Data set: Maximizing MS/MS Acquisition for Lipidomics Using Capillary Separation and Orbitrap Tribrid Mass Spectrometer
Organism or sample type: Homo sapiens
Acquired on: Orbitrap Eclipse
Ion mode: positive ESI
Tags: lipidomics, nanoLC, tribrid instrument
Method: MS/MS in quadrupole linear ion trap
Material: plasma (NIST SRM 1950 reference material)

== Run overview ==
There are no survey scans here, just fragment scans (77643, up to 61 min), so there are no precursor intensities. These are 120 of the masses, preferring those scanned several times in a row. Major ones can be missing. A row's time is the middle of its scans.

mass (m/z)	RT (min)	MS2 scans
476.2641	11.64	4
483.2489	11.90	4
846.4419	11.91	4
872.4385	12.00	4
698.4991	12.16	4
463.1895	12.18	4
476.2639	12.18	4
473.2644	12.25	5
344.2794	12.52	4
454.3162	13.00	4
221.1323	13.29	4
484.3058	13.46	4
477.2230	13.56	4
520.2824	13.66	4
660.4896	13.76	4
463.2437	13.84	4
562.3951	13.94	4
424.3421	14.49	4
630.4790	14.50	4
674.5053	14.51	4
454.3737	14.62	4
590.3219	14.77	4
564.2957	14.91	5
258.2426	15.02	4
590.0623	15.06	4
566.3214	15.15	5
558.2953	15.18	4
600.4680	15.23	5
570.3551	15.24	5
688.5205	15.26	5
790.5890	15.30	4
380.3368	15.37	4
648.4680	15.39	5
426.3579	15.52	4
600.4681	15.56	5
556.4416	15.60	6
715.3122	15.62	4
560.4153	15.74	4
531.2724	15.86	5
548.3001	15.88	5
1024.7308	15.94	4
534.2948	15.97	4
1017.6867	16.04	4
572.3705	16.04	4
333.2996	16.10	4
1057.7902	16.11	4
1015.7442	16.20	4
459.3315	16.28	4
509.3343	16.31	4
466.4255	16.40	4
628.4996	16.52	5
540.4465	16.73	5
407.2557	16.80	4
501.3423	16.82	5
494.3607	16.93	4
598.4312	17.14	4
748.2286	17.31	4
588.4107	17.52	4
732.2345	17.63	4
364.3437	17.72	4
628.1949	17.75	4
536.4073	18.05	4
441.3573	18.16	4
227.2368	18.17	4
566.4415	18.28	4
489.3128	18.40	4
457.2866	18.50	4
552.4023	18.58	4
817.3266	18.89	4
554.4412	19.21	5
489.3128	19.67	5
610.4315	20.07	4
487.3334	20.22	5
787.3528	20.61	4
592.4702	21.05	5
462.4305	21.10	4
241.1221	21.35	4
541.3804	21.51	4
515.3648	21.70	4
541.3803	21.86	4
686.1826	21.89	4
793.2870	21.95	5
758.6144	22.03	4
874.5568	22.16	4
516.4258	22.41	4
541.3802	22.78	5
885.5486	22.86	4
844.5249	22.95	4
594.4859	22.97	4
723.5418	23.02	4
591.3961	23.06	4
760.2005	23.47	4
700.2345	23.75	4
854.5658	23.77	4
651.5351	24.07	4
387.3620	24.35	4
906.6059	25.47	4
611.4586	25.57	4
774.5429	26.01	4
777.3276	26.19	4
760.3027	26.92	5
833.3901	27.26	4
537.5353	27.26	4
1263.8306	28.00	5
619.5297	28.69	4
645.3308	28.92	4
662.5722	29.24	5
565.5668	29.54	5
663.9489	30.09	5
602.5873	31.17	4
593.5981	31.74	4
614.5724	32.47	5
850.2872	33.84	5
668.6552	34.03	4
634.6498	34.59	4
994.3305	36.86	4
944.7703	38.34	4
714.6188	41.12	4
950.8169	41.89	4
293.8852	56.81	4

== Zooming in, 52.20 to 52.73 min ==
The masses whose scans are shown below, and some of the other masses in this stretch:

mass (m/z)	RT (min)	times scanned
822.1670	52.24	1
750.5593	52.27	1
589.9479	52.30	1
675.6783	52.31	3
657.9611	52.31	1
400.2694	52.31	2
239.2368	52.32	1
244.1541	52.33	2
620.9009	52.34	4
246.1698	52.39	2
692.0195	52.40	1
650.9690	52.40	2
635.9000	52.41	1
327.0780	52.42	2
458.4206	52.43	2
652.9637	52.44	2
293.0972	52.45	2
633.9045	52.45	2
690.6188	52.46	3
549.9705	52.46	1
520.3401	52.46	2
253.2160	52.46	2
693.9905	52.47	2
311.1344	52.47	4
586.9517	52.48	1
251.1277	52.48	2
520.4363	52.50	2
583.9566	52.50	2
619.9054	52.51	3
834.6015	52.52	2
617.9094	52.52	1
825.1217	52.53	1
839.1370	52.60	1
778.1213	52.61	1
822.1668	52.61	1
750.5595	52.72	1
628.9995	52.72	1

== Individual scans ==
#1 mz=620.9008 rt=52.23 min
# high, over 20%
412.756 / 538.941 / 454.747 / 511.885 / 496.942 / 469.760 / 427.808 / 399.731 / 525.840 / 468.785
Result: Likely inorganic or metal-containing ion.

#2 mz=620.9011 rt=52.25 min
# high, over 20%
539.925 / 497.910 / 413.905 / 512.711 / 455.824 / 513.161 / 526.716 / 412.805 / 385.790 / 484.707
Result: Likely inorganic or metal-containing ion.

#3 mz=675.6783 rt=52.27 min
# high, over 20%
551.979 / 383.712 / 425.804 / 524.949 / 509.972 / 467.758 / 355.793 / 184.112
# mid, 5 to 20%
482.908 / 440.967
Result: Likely inorganic or metal-containing ion.

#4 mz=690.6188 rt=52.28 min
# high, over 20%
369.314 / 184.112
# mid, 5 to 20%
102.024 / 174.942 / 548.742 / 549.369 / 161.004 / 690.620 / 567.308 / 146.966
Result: Best ion formula, uncertain: C47H80NO2+.
Assigned peaks: 184.112 C13H14N+; 369.314 C26H41O+; 690.620 C47H80NO2+ (precursor)

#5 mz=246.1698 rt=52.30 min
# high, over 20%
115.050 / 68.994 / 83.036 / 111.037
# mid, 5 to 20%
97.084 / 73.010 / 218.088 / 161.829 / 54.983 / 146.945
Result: Best ion formula, uncertain: C12H24NO4+. Much of the strong signal is not assigned to this ion.

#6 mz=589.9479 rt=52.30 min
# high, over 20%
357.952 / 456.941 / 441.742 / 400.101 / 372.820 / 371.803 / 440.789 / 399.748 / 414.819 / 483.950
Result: Likely inorganic or metal-containing ion.

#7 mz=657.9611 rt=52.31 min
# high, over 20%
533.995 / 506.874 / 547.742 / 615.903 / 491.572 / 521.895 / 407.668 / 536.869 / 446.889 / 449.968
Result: Likely inorganic or metal-containing ion.

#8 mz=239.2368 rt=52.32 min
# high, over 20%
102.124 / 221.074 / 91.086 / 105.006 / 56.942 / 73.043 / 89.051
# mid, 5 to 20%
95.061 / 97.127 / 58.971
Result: Formula: undetermined. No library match.

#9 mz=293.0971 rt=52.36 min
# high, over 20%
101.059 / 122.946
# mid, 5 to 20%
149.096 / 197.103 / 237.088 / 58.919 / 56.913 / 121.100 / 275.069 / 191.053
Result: Formula: undetermined. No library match.

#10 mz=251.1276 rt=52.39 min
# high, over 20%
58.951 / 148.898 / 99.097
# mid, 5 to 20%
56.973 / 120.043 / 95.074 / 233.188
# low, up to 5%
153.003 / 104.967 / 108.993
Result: Best ion formula, uncertain: C14H19O4+. Another ion of the same compound would help confirm this. Much of the strong signal is not assigned to this ion.

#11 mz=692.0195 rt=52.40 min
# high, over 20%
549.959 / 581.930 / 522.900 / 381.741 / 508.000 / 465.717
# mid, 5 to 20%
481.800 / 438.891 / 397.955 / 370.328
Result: Likely inorganic or metal-containing ion.

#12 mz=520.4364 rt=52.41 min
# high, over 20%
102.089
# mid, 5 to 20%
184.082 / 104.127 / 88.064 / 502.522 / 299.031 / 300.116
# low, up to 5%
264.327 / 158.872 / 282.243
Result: Best ion formula, uncertain: C32H58NO4+.

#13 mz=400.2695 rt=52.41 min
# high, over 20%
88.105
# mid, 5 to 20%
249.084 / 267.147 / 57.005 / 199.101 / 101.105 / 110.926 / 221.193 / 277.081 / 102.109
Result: Best ion formula, uncertain: C21H38NO6+. Much of the strong signal is not assigned to this ion.

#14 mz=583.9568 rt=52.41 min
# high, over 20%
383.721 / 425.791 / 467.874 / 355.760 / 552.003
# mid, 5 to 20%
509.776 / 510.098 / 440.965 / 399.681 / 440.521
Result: Likely inorganic or metal-containing ion.

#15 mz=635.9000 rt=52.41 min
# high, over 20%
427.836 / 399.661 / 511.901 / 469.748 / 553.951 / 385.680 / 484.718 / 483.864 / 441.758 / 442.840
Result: Likely inorganic or metal-containing ion.

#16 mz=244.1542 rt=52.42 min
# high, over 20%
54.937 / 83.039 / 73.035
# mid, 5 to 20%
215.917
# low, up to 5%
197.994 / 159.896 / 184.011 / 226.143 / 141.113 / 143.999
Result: Ion formula C12H22NO4+; adduct and structure open. A better scan would help confirm this. Much of the strong signal is not assigned to this ion.

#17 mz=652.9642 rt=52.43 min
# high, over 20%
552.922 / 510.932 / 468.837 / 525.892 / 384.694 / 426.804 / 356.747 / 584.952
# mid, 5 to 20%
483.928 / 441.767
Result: Likely inorganic or metal-containing ion.

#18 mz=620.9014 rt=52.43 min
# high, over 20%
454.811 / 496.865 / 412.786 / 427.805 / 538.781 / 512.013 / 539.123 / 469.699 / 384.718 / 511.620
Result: Likely inorganic or metal-containing ion.

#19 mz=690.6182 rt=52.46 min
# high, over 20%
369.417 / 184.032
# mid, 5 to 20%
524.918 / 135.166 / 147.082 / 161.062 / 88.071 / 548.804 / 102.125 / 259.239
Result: Best ion formula, uncertain: C47H80NO2+. Much of the strong signal is not assigned to this ion.

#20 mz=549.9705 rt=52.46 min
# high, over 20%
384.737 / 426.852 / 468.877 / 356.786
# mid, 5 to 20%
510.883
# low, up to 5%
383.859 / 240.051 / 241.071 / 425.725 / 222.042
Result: Likely inorganic or metal-containing ion.

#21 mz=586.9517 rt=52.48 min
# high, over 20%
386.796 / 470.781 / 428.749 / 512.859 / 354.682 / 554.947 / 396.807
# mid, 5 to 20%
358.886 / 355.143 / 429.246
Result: Likely inorganic or metal-containing ion.

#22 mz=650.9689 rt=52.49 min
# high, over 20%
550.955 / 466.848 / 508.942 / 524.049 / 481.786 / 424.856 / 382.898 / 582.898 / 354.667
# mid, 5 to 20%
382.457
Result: Likely inorganic or metal-containing ion.

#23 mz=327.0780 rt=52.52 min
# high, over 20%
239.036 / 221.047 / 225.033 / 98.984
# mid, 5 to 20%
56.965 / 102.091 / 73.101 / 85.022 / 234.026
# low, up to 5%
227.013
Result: Formula: undetermined. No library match.

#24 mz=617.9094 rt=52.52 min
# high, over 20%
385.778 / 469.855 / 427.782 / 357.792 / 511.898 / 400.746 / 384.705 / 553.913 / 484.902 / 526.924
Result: Likely inorganic or metal-containing ion.

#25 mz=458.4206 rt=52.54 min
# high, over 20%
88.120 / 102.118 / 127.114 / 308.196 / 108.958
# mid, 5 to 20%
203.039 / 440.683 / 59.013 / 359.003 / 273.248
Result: Best ion formula, uncertain: C27H56NO4+. Much of the strong signal is not assigned to this ion.

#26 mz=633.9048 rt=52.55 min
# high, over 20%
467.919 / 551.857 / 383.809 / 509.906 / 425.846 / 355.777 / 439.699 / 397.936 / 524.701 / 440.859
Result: Likely inorganic or metal-containing ion.

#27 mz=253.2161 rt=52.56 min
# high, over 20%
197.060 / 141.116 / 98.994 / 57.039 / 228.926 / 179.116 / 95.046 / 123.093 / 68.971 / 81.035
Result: Best ion formula, uncertain: C16H29O2+. Much of the strong signal is not assigned to this ion.

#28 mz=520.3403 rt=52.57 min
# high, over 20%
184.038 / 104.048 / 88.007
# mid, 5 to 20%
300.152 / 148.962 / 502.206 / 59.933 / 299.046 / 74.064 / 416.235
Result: Best ion formula, uncertain: C26H51NO7P+.
Assigned peaks: 184.038 C11H6NO2+

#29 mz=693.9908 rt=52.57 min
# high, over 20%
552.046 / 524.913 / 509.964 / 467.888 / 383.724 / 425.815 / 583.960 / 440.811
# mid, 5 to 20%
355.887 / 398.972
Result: Likely inorganic or metal-containing ion.

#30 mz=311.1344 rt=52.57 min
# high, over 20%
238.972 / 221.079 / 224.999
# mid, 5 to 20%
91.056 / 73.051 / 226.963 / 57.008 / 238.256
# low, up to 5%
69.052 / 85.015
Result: Likely siloxane background ion. A better scan would help confirm this.

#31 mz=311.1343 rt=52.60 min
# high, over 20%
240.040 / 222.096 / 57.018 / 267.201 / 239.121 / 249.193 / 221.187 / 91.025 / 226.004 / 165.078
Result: Likely siloxane background ion. A better scan would help confirm this.

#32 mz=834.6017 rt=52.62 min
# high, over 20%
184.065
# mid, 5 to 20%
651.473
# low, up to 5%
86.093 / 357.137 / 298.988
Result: Likely the lipid PC 40:5;O (C48H86NO9P, [M+H-H2O]+).
Assigned peaks: 651.473 C38H68O6P+

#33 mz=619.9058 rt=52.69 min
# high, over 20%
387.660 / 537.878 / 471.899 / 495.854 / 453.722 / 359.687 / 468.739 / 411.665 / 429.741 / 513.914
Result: Likely inorganic or metal-containing ion.

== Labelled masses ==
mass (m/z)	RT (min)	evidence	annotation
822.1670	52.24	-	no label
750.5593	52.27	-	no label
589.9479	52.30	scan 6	probably an inorganic or metal-containing ion
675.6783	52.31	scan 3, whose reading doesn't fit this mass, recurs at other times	no label (perhaps background, or a peak's tail)
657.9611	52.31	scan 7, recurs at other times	probably an inorganic or metal-containing ion (perhaps background, or a peak's tail)
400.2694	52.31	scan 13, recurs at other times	tentatively C21H38NO6+ (the spectrum may be mixed) (perhaps background, or a peak's tail)
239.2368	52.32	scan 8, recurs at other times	no label (perhaps background, or a peak's tail)
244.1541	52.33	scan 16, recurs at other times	probably C12H22NO4+ (the spectrum may be mixed) (perhaps background, or a peak's tail)
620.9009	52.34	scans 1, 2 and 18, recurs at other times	probably an inorganic or metal-containing ion (perhaps background, or a peak's tail)
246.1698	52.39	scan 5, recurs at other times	tentatively C12H24NO4+ (the spectrum may be mixed) (perhaps background, or a peak's tail)
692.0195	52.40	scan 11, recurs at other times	probably an inorganic or metal-containing ion (perhaps background, or a peak's tail)
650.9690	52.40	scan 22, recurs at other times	probably an inorganic or metal-containing ion (perhaps background, or a peak's tail)
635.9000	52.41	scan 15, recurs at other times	probably an inorganic or metal-containing ion (perhaps background, or a peak's tail)
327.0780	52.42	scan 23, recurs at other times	no label (perhaps background, or a peak's tail)
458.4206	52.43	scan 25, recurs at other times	tentatively C27H56NO4+ (the spectrum may be mixed) (perhaps background, or a peak's tail)
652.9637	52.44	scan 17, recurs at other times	probably an inorganic or metal-containing ion (perhaps background, or a peak's tail)
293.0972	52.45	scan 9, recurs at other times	no label (perhaps background, or a peak's tail)
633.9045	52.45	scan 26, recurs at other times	probably an inorganic or metal-containing ion (perhaps background, or a peak's tail)
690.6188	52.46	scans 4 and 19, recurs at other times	tentatively C47H80NO2+ (perhaps background, or a peak's tail)
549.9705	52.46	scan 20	probably an inorganic or metal-containing ion
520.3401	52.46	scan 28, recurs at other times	tentatively C26H51NO7P+ (perhaps background, or a peak's tail)
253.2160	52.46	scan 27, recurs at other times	tentatively C16H29O2+ (the spectrum may be mixed) (perhaps background, or a peak's tail)
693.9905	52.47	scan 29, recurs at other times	probably an inorganic or metal-containing ion (perhaps background, or a peak's tail)
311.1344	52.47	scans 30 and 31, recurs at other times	probably a siloxane background ion (perhaps background, or a peak's tail)
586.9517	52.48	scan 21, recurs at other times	probably an inorganic or metal-containing ion (perhaps background, or a peak's tail)
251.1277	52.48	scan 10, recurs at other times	tentatively C14H19O4+ (the spectrum may be mixed) (perhaps background, or a peak's tail)
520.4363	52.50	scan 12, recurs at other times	tentatively C32H58NO4+ (perhaps background, or a peak's tail)
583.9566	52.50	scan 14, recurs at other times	probably an inorganic or metal-containing ion (perhaps background, or a peak's tail)
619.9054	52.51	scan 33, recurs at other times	probably an inorganic or metal-containing ion (perhaps background, or a peak's tail)
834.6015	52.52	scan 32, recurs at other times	likely PC 40:5;O, C48H86NO9P [M+H-H2O]+ (perhaps background, or a peak's tail)
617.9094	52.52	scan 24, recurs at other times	probably an inorganic or metal-containing ion (perhaps background, or a peak's tail)
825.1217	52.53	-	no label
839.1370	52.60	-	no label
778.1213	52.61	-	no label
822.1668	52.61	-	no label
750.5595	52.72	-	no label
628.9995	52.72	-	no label